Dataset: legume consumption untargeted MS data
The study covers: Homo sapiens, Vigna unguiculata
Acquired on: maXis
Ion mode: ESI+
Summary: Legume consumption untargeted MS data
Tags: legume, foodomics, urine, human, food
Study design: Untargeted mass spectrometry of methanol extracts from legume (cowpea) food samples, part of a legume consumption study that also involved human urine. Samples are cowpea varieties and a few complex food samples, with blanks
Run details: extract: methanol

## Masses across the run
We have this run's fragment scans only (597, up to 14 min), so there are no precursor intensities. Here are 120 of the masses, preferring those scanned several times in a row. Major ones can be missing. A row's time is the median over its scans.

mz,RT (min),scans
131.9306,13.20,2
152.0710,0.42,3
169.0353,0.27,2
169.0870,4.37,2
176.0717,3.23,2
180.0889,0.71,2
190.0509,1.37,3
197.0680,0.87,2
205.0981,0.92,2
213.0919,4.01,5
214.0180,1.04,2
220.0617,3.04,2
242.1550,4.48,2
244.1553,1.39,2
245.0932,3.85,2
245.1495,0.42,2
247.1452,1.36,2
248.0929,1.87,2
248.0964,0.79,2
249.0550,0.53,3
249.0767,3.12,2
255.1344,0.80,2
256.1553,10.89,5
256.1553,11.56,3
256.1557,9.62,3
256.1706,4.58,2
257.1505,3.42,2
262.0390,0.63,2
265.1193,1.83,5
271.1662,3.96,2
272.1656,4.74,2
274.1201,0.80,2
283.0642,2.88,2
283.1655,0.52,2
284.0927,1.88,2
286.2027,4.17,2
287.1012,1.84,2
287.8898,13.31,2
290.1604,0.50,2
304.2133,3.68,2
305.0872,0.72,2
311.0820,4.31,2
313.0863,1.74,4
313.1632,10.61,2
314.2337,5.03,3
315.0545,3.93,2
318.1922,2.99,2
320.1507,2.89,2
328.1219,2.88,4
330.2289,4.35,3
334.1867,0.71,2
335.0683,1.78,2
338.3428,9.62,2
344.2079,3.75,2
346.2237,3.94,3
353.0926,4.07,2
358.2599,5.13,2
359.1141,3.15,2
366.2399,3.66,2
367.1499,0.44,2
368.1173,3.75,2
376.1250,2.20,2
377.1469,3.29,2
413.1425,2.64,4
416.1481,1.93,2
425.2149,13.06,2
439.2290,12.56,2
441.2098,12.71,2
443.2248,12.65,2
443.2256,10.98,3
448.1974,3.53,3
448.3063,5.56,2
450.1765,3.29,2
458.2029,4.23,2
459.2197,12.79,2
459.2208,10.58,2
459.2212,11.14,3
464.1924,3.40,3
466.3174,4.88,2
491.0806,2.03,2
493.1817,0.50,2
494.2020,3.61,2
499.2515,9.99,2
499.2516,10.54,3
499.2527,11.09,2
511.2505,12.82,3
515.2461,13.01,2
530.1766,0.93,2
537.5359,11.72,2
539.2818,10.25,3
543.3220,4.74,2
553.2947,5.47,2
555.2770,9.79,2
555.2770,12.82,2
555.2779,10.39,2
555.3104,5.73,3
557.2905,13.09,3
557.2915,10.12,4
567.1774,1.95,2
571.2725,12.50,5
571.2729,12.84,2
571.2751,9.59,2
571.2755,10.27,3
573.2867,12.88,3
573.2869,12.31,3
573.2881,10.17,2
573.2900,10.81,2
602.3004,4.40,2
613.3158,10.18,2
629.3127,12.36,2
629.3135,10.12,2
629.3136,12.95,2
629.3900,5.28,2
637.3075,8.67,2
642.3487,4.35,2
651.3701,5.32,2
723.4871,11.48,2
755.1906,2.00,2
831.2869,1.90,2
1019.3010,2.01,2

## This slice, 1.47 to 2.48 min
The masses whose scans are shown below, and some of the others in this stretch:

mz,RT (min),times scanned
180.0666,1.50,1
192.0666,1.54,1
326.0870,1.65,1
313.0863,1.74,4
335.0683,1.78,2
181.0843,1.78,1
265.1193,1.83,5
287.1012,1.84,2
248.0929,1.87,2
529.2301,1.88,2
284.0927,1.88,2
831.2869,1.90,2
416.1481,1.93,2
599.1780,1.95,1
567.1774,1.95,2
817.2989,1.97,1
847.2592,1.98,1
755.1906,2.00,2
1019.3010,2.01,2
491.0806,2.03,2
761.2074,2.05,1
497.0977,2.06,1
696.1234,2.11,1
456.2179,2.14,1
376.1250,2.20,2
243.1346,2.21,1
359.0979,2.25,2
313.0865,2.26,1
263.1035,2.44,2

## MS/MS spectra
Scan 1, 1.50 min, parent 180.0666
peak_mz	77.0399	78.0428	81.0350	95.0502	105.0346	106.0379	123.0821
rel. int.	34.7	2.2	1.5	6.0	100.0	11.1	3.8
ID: Precursor loses C2H5NO2 to 105.0346. Fragments with one fitting formula: 95.0502 C6H7O+. No confident formula. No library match.

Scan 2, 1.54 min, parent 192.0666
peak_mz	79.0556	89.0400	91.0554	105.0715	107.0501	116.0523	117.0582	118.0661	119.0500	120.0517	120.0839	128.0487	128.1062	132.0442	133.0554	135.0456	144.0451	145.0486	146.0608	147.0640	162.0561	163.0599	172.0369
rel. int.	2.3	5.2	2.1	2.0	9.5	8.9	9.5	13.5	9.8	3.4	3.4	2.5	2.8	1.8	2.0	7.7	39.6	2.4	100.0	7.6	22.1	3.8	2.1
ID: Likely formula C10H9NO3 ([M+H]+, ion C10H10NO3+). Class: Indoles and derivatives.
Annotated peaks: 89.0400: C7H5+ (C3H5NO3 lost); 107.0501: C7H7O+ (C3H3NO2 lost); 118.0661: C8H8N+ (C2H2O3 lost); 119.0500: C8H7O+ (C2H3NO2 lost); 135.0456: C8H7O2+ (C2H3NO lost); 144.0451: C9H6NO+ (CH4O2 lost); 146.0608: C9H8NO+ (CH2O2 lost); 162.0561: C9H8NO2+ (CH2O lost)

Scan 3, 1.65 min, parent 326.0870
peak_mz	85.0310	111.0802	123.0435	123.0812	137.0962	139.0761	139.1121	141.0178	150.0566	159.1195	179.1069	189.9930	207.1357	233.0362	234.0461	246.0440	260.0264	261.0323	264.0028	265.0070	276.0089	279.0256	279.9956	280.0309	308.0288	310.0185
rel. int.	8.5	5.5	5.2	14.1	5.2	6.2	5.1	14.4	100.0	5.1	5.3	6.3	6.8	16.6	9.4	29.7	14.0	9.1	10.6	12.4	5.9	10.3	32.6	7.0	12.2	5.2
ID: Likely formula C14H15NO8 ([M+H]+, ion C14H16NO8+).

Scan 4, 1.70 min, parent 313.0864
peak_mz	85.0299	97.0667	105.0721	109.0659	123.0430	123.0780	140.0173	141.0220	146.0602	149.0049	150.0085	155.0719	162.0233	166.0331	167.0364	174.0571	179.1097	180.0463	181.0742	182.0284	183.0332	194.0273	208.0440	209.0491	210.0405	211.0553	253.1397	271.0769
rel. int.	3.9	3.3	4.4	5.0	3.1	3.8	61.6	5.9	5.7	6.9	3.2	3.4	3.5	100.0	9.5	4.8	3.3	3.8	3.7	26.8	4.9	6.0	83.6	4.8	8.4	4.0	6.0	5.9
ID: [M+H]+ of C13H16N2O5S; best candidate, uncertain: Acetaminophen mercapturate, CC(=O)Nc1ccc(O)c(SCC(NC(C)=O)C(=O)O)c1. Class: Carboxylic acids and derivatives.
Annotated peaks: 109.0659: C7H9O+; 140.0173: C6H6NOS+ (C7H11NO4 lost); 146.0602: C9H8NO+ (C4H9NO4S lost); 166.0331: C8H8NOS+ (C5H9NO4 lost); 182.0284: C8H8NO2S+ (C5H9NO3 lost); 194.0273: C9H8NO2S+ (C4H9NO3 lost); 208.0440: C10H10NO2S+ (C3H7NO3 lost); 210.0405: C9H8NO5+ (C4H9NS lost); 211.0553: C9H11N2O2S+ (C4H6O3 lost); 271.0769: C11H15N2O4S+ (C2H2O lost)
Chance of each structure for C13H16N2O5S [M+H]+: 61% Acetaminophen mercapturate, CC(=O)Nc1ccc(O)c(SCC(NC(C)=O)C(=O)O)c1; 39% none of these

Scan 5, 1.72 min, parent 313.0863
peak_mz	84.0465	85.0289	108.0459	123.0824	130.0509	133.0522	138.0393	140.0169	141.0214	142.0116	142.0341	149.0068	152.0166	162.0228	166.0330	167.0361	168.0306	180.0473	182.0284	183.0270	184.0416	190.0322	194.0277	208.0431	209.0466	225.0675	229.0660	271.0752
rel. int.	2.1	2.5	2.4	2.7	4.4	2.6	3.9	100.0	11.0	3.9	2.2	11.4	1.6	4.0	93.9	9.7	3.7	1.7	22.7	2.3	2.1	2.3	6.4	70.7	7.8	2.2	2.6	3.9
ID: [M+H]+ of C13H16N2O5S; best candidate, uncertain: Acetaminophen mercapturate, CC(=O)Nc1ccc(O)c(SCC(NC(C)=O)C(=O)O)c1. Class: Carboxylic acids and derivatives.
Annotated peaks: 130.0509: C5H8NO3+ (C8H9NO2S lost); 140.0169: C6H6NOS+ (C7H11NO4 lost); 149.0068: C8H5OS+ (C5H12N2O4 lost); 162.0228: C5H8NO3S+ (C8H9NO2 lost); 166.0330: C8H8NOS+ (C5H9NO4 lost); 182.0284: C8H8NO2S+ (C5H9NO3 lost); 194.0277: C9H8NO2S+ (C4H9NO3 lost); 208.0431: C10H10NO2S+ (C3H7NO3 lost)
Chance of each structure for C13H16N2O5S [M+H]+: 63% Acetaminophen mercapturate, CC(=O)Nc1ccc(O)c(SCC(NC(C)=O)C(=O)O)c1; 37% none of these

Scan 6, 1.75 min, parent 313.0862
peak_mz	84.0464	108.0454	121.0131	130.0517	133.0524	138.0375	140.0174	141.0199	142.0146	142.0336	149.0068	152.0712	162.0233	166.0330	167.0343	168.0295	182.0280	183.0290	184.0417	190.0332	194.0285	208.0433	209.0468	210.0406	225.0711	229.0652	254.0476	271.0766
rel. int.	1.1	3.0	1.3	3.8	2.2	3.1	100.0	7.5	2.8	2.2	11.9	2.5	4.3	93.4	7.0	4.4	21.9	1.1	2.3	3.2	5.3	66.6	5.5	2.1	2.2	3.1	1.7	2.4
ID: [M+H]+ of C13H16N2O5S; best candidate, uncertain: Acetaminophen mercapturate, CC(=O)Nc1ccc(O)c(SCC(NC(C)=O)C(=O)O)c1.
Annotated peaks: 140.0174: C6H6NOS+ (C7H11NO4 lost); 149.0068: C8H5OS+ (C5H12N2O4 lost); 162.0233: C5H8NO3S+ (C8H9NO2 lost); 166.0330: C8H8NOS+ (C5H9NO4 lost); 168.0295: C7H6NO4+ (C6H11NOS lost); 182.0280: C8H8NO2S+ (C5H9NO3 lost); 194.0285: C9H8NO2S+ (C4H9NO3 lost); 208.0433: C10H10NO2S+ (C3H7NO3 lost)
Chance of each structure for C13H16N2O5S [M+H]+: 63% Acetaminophen mercapturate, CC(=O)Nc1ccc(O)c(SCC(NC(C)=O)C(=O)O)c1; 37% none of these

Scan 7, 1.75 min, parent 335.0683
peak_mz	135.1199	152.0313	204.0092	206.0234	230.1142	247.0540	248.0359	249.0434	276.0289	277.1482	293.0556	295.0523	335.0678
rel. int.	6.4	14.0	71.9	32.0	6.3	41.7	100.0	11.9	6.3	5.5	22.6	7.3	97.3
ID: Comes out with scan 4, and together they fit one molecule, C13H16N2O5S, as [M+H]+ there and [M+Na]+ here. Likely Acetaminophen mercapturate, CC(=O)Nc1ccc(O)c(SCC(NC(C)=O)C(=O)O)c1 (C13H16N2O5S, [M+Na]+). Class: Carboxylic acids and derivatives.
Annotated peaks: 204.0092: C7H8O5S+•; 247.0540: C12H11N2O2S+; 248.0359: C10H11NNaO3S+ (C3H5NO2 lost); 249.0434: C10H12NNaO3S+•; 335.0678: C13H16N2NaO5S+ (precursor)
Chance of each structure for C13H16N2O5S [M+Na]+: 71% Acetaminophen mercapturate, CC(=O)Nc1ccc(O)c(SCC(NC(C)=O)C(=O)O)c1; 29% none of these

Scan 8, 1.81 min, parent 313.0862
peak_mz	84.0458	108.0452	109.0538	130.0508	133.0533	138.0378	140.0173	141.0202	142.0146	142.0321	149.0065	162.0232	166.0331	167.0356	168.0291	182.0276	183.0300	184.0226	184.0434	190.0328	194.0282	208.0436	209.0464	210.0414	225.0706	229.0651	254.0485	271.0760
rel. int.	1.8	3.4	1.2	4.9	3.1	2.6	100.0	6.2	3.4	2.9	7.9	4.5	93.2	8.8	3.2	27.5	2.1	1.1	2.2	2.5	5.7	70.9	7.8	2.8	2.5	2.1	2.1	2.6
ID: Comes out with scan 7, and together they fit one molecule, C13H16N2O5S, as [M+Na]+ there and [M+H]+ here. [M+H]+ of C13H16N2O5S; best candidate, uncertain: Acetaminophen mercapturate, CC(=O)Nc1ccc(O)c(SCC(NC(C)=O)C(=O)O)c1. Class: Carboxylic acids and derivatives.
Annotated peaks: 130.0508: C5H8NO3+ (C8H9NO2S lost); 140.0173: C6H6NOS+ (C7H11NO4 lost); 149.0065: C8H5OS+ (C5H12N2O4 lost); 162.0232: C5H8NO3S+ (C8H9NO2 lost); 166.0331: C8H8NOS+ (C5H9NO4 lost); 182.0276: C8H8NO2S+ (C5H9NO3 lost); 194.0282: C9H8NO2S+ (C4H9NO3 lost); 208.0436: C10H10NO2S+ (C3H7NO3 lost)
Chance of each structure for C13H16N2O5S [M+H]+: 63% Acetaminophen mercapturate, CC(=O)Nc1ccc(O)c(SCC(NC(C)=O)C(=O)O)c1; 37% none of these

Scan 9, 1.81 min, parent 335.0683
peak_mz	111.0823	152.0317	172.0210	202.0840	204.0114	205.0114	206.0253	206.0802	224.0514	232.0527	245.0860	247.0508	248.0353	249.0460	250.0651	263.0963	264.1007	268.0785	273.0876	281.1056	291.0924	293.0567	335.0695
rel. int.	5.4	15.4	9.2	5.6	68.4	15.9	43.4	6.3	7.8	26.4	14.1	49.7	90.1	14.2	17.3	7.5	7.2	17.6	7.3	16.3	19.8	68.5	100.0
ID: Comes out with scan 4, and together they fit one molecule, C13H16N2O5S, as [M+H]+ there and [M+Na]+ here. That would make the ion C13H16N2NaO5S+.

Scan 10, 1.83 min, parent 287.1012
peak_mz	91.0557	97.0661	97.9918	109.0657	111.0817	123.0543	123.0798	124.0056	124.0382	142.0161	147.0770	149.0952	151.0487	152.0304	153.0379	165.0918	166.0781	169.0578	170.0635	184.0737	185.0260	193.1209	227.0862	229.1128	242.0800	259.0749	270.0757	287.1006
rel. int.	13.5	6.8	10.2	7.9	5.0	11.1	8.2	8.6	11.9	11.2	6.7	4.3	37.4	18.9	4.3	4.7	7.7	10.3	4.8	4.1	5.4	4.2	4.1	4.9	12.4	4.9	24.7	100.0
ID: [M+Na]+ of C13H16N2O4; best candidate, uncertain: Phenylacetylglutamine, NC(=O)CCC(NC(=O)Cc1ccccc1)C(=O)O. Class: Carboxylic acids and derivatives.
Annotated peaks: 91.0557: C7H7+ (C6H9N2NaO4 lost); 97.0661: C6H9O+ (C7H7N2NaO3 lost); 109.0657: C7H9O+ (C6H7N2NaO3 lost); 111.0817: C7H11O+ (C6H5N2NaO3 lost); 123.0543: C4H8N2NaO+ (C9H8O3 lost); 124.0382: C4H7NNaO2+ (C9H9NO2 lost); 147.0770: C5H11N2O3+ (C8H5NaO lost); 151.0487: C5H8N2NaO2+ (C8H8O2 lost); 165.0918: C10H13O2+ (C3H3N2NaO2 lost); 242.0800: C12H13NNaO3+ (CH3NO lost); 270.0757: C13H13NNaO4+ (NH3 lost); 287.1006: C13H16N2NaO4+ (precursor)
Chance of each structure for C13H16N2O4 [M+Na]+: 58% Phenylacetylglutamine, NC(=O)CCC(NC(=O)Cc1ccccc1)C(=O)O; 42% none of these

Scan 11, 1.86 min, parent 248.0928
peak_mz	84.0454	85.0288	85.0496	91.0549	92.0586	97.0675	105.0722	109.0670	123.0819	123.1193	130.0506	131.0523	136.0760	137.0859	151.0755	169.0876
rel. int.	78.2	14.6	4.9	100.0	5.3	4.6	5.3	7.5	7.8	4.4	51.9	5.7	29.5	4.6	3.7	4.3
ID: [M+H-H2O]+ of C13H15NO5; a weak lead is N-Phenylacetylglutamic acid, O=C(O)CCC(NC(=O)Cc1ccccc1)C(=O)O or something close to it. Class: Carboxylic acids and derivatives.
Annotated peaks: 84.0454: C4H6NO+ (C9H8O3 lost); 85.0288: C4H5O2+ (C9H9NO2 lost); 91.0549: C7H7+ (C6H7NO4 lost); 130.0506: C5H8NO3+ (C8H6O lost); 136.0760: C8H10NO+ (C5H4O3 lost)
Chance of each structure for C13H15NO5 [M+H-H2O]+: 43% N-Phenylacetylglutamic acid, O=C(O)CCC(NC(=O)Cc1ccccc1)C(=O)O; 57% none of these

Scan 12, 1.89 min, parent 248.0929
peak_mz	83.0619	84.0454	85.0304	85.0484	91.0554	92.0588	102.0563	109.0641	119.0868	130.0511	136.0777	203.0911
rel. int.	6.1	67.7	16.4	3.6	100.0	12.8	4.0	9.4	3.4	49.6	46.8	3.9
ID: [M+H-H2O]+ of C13H15NO5; a weak lead is N-Phenylacetylglutamic acid, O=C(O)CCC(NC(=O)Cc1ccccc1)C(=O)O or something close to it. Class: Carboxylic acids and derivatives.
Annotated peaks: 84.0454: C4H6NO+ (C9H8O3 lost); 91.0554: C7H7+ (C6H7NO4 lost); 130.0511: C5H8NO3+ (C8H6O lost)
Chance of each structure for C13H15NO5 [M+H-H2O]+: 43% N-Phenylacetylglutamic acid, O=C(O)CCC(NC(=O)Cc1ccccc1)C(=O)O; 57% none of these

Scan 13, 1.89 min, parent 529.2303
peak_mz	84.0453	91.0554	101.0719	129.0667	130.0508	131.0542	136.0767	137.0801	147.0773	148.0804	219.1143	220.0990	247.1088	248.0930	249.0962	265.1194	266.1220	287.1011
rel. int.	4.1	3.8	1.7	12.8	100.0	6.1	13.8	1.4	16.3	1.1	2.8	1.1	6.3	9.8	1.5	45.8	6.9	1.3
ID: Comes out with scan 10, and the two masses fit one molecule, C13H16N2O4, as [M+Na]+ there and [2M+H]+ here. The ion is then C26H33N4O8+.
Annotated peaks: 84.0453: C4H6NO+; 129.0667: C5H9N2O2+; 130.0508: C5H8NO3+; 136.0767: C8H10NO+; 147.0773: C5H11N2O3+; 247.1088: C13H15N2O3+; 248.0930: C13H14NO4+; 265.1194: C13H17N2O4+

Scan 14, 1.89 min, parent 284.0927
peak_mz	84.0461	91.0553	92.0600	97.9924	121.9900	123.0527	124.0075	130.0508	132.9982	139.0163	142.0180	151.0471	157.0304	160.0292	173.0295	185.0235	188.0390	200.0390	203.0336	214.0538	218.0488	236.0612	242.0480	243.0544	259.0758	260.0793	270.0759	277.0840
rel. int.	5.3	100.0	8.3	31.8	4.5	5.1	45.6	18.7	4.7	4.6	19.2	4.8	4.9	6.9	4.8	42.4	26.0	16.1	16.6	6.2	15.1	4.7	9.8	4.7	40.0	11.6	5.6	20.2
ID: Fragments with one fitting formula: 130.0508 C5H8NO3+, 91.0553 C7H7+. No confident formula. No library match.

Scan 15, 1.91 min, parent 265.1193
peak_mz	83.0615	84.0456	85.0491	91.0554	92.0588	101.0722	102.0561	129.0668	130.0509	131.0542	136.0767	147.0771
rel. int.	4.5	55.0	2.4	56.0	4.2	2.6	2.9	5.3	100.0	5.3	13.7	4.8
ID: Appears at about the same time as scan 10, and the two masses fit one molecule, C13H16N2O4, as [M+Na]+ there and [M+H]+ here. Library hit: Phenylacetylglutamine; C13H16N2O4; [M+H]+; N=C(O)CCC(N=C(O)Cc1ccccc1)C(=O)O.
Annotated peaks: 83.0615: C4H7N2+ (C9H10O4 lost); 84.0456: C4H6NO+ (C9H11NO3 lost); 91.0554: C7H7+ benzyl/tropylium; 101.0722: C4H9N2O+ (C9H8O3 lost); 102.0561: C4H8NO2+ (C9H9NO2 lost); 129.0668: C5H9N2O2+ (C8H8O2 lost); 130.0509: C5H8NO3+ (*C(CCC(=N)O)C(=O)O); 136.0767: C8H10NO+ (*N=C(O)Cc1ccccc1); 147.0771: C5H11N2O3+ (C8H6O lost)

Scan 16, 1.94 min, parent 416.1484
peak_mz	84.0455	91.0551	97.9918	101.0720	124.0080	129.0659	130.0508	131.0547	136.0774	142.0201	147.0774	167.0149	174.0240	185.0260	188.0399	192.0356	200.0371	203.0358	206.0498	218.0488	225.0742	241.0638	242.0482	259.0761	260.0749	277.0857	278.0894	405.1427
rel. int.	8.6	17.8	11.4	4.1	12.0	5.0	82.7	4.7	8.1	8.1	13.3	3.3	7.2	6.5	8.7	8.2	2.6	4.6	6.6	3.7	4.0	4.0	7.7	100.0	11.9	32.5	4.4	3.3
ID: Fragments with one fitting formula: 147.0774 C5H11N2O3+, 130.0508 C5H8NO3+, 91.0551 C7H7+, 84.0455 C4H6NO+. No confident formula. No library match.

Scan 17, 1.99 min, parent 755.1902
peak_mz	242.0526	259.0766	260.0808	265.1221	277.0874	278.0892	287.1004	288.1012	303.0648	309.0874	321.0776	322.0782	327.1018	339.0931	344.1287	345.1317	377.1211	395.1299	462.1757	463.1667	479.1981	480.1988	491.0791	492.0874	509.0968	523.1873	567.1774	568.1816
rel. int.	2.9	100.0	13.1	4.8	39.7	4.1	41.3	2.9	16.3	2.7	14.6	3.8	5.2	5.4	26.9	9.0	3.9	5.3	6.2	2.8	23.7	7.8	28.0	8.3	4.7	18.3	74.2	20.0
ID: Formula candidates: C23H40N4O22P+, score 0.08. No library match.

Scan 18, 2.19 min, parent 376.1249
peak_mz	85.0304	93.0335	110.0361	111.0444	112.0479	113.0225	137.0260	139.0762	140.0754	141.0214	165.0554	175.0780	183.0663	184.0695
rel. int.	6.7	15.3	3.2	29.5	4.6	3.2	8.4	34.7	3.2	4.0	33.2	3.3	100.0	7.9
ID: Likely formula C15H18O10 ([M+NH4]+, ion C15H22NO10+).
Annotated peaks: 93.0335: C6H5O+; 111.0444: C6H7O2+; 139.0762: C8H11O2+; 165.0554: C9H9O3+; 183.0663: C9H11O4+ (C6H11NO6 lost)

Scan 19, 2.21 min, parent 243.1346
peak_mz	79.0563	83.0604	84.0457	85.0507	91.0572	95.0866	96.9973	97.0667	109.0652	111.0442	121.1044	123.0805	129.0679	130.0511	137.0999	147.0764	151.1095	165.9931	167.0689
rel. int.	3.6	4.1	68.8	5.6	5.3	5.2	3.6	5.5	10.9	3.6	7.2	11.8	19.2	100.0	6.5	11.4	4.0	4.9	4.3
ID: Likely formula C11H18N2O4 ([M+H]+, ion C11H19N2O4+). Class: Carboxylic acids and derivatives.
Annotated peaks: 83.0604: C4H7N2+ (C7H12O4 lost); 84.0457: C4H6NO+ (C7H13NO3 lost); 95.0866: C7H11+ (C4H8N2O4 lost); 109.0652: C7H9O+ (C4H10N2O3 lost); 130.0511: C5H8NO3+ (C6H11NO lost); 147.0764: C5H11N2O3+ (C6H8O lost); 151.1095: C5H15N2O3+ (C6H4O lost)
Chance of each structure for C11H18N2O4 [M+H]+: 19% 5-amino-2-(hex-2-enoylamino)-5-oxopentanoic acid, CCCC=CC(=O)NC(CCC(N)=O)C(=O)O (in silico); 81% none of these

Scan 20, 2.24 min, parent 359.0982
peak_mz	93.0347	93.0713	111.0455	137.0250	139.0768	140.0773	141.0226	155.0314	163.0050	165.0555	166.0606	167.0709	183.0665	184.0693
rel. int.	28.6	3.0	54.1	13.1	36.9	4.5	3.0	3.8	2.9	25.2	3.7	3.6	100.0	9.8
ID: Elutes with scan 18, and together they fit one molecule, C15H18O10, as [M+NH4]+ there and [M+H]+ here. That would make the ion C15H19O10+.
Annotated peaks: 93.0347: C6H5O+; 111.0455: C6H7O2+; 137.0250: C7H5O3+; 139.0768: C8H11O2+; 165.0555: C9H9O3+ (C6H10O7 lost); 183.0665: C9H11O4+ (C6H8O6 lost)

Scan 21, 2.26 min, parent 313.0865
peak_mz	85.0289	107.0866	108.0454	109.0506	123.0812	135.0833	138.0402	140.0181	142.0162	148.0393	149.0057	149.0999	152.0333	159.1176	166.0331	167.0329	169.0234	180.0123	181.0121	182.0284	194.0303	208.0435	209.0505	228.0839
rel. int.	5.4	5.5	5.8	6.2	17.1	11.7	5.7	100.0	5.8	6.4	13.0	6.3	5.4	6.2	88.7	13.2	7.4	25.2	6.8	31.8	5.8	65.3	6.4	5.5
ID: [M+H]+ of C13H16N2O5S; a weak lead is Acetaminophen mercapturate, CC(=O)Nc1ccc(O)c(SCC(NC(C)=O)C(=O)O)c1 or something close to it. Class: Carboxylic acids and derivatives.
Annotated peaks: 85.0289: C4H5O2+; 107.0866: C8H11+; 108.0454: C6H6NO+; 109.0506: C3H9O4+; 138.0402: C3H8NO5+ (C10H9NS lost); 140.0181: C6H6NOS+ (C7H11NO4 lost); 148.0393: C8H6NO2+ (C5H11NO3S lost); 149.0057: C8H5OS+ (C5H12N2O4 lost); 159.1176: C12H15+ (CH2N2O5S lost); 166.0331: C8H8NOS+ (C5H9NO4 lost); 180.0123: C8H6NO2S+ (C5H11NO3 lost); 182.0284: C8H8NO2S+ (C5H9NO3 lost); 208.0435: C10H10NO2S+ (C3H7NO3 lost)
Chance of each structure for C13H16N2O5S [M+H]+: 45% Acetaminophen mercapturate, CC(=O)Nc1ccc(O)c(SCC(NC(C)=O)C(=O)O)c1; 55% none of these

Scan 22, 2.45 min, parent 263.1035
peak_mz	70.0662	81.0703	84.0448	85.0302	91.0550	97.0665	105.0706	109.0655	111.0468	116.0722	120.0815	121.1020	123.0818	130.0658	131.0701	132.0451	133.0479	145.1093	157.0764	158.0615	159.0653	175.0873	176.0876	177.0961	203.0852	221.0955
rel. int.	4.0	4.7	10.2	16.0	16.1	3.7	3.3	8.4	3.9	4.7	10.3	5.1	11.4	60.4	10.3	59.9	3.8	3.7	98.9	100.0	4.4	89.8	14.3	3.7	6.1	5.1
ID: Likely formula C13H14N2O4 ([M+H]+, ion C13H15N2O4+). Class: Indoles and derivatives.
Annotated peaks: 81.0703: C6H9+ (C7H6N2O4 lost); 84.0448: C4H6NO+ (C9H9NO3 lost); 91.0550: C7H7+ (C6H8N2O4 lost); 109.0655: C7H9O+ (C6H6N2O3 lost); 116.0722: C5H10NO2+ (C8H5NO2 lost); 120.0815: C8H10N+ (C5H5NO4 lost); 121.1020: C9H13+ (C4H2N2O4 lost); 130.0658: C9H8N+ (C4H7NO4 lost); 132.0451: C8H6NO+ (C5H9NO3 lost); 157.0764: C10H9N2+ (C3H6O4 lost); 158.0615: C10H8NO+ (C3H7NO3 lost); 175.0873: C10H11N2O+ (C3H4O3 lost)
Chance of each structure for C13H14N2O4 [M+H]+: 43% 2-acetamido-3-(2-oxo-1,3-dihydroindol-3-yl)propanoic acid, CC(=O)NC(CC1C(=O)Nc2ccccc21)C(=O)O; 19% CC(=O)N1C(C(=O)O)CC2(O)c3ccccc3NC12; 4% 2-acetamido-3-(4-hydroxy-1H-indol-3-yl)propanoic acid, CC(=O)NC(Cc1c[nH]c2cccc(O)c12)C(=O)O; 34% none of these

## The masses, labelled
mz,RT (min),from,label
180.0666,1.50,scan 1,unlabelled
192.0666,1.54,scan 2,probably C10H9NO3 [M+H]+
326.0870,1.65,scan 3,probably C14H15NO8 [M+H]+
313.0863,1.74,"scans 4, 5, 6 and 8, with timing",probably [M+H]+ of the molecule that gives 335.0683 (likely Acetaminophen mercapturate)
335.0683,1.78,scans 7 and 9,"likely Acetaminophen mercapturate, C13H16N2O5S [M+Na]+"
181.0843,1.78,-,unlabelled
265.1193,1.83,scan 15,"putatively Phenylacetylglutamine, C13H16N2O4 [M+H]+"
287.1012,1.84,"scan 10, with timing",probably [M+Na]+ of the molecule that gives 265.1193 (putatively Phenylacetylglutamine)
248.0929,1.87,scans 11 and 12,"tentatively N-Phenylacetylglutamic acid or an isomer, C13H15NO5 [M+H-H2O]+"
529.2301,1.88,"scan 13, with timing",probably [2M+H]+ of the molecule that gives 265.1193 (putatively Phenylacetylglutamine)
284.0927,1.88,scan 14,unlabelled
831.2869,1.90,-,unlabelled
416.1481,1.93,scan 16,unlabelled
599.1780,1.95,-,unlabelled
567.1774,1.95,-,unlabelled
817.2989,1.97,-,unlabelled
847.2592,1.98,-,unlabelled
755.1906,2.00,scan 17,unlabelled
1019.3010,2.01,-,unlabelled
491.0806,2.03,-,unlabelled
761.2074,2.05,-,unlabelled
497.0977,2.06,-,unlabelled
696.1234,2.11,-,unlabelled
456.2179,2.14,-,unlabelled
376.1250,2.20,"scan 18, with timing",probably [M+NH4]+ of the molecule that gives 359.0979 (C15H18O10)
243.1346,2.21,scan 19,probably C11H18N2O4 [M+H]+
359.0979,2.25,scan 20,probably C15H18O10 [M+H]+
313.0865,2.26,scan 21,"tentatively Acetaminophen mercapturate or an isomer, C13H16N2O5S [M+H]+"
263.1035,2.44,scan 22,probably C13H14N2O4 [M+H]+

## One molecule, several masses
- At 1.78 min, 2 masses probably come from one molecule, likely Acetaminophen mercapturate (C13H16N2O5S): 335.0683 [M+Na]+ and 313.0863 [M+H]+.
- At 1.83 min, 3 masses probably come from one molecule, putatively Phenylacetylglutamine (C13H16N2O4): 265.1193 [M+H]+, 287.1012 [M+Na]+ and 529.2301 [2M+H]+.
- At 2.25 min, 2 masses probably come from one molecule, C15H18O10: 359.0979 [M+H]+ and 376.1250 [M+NH4]+.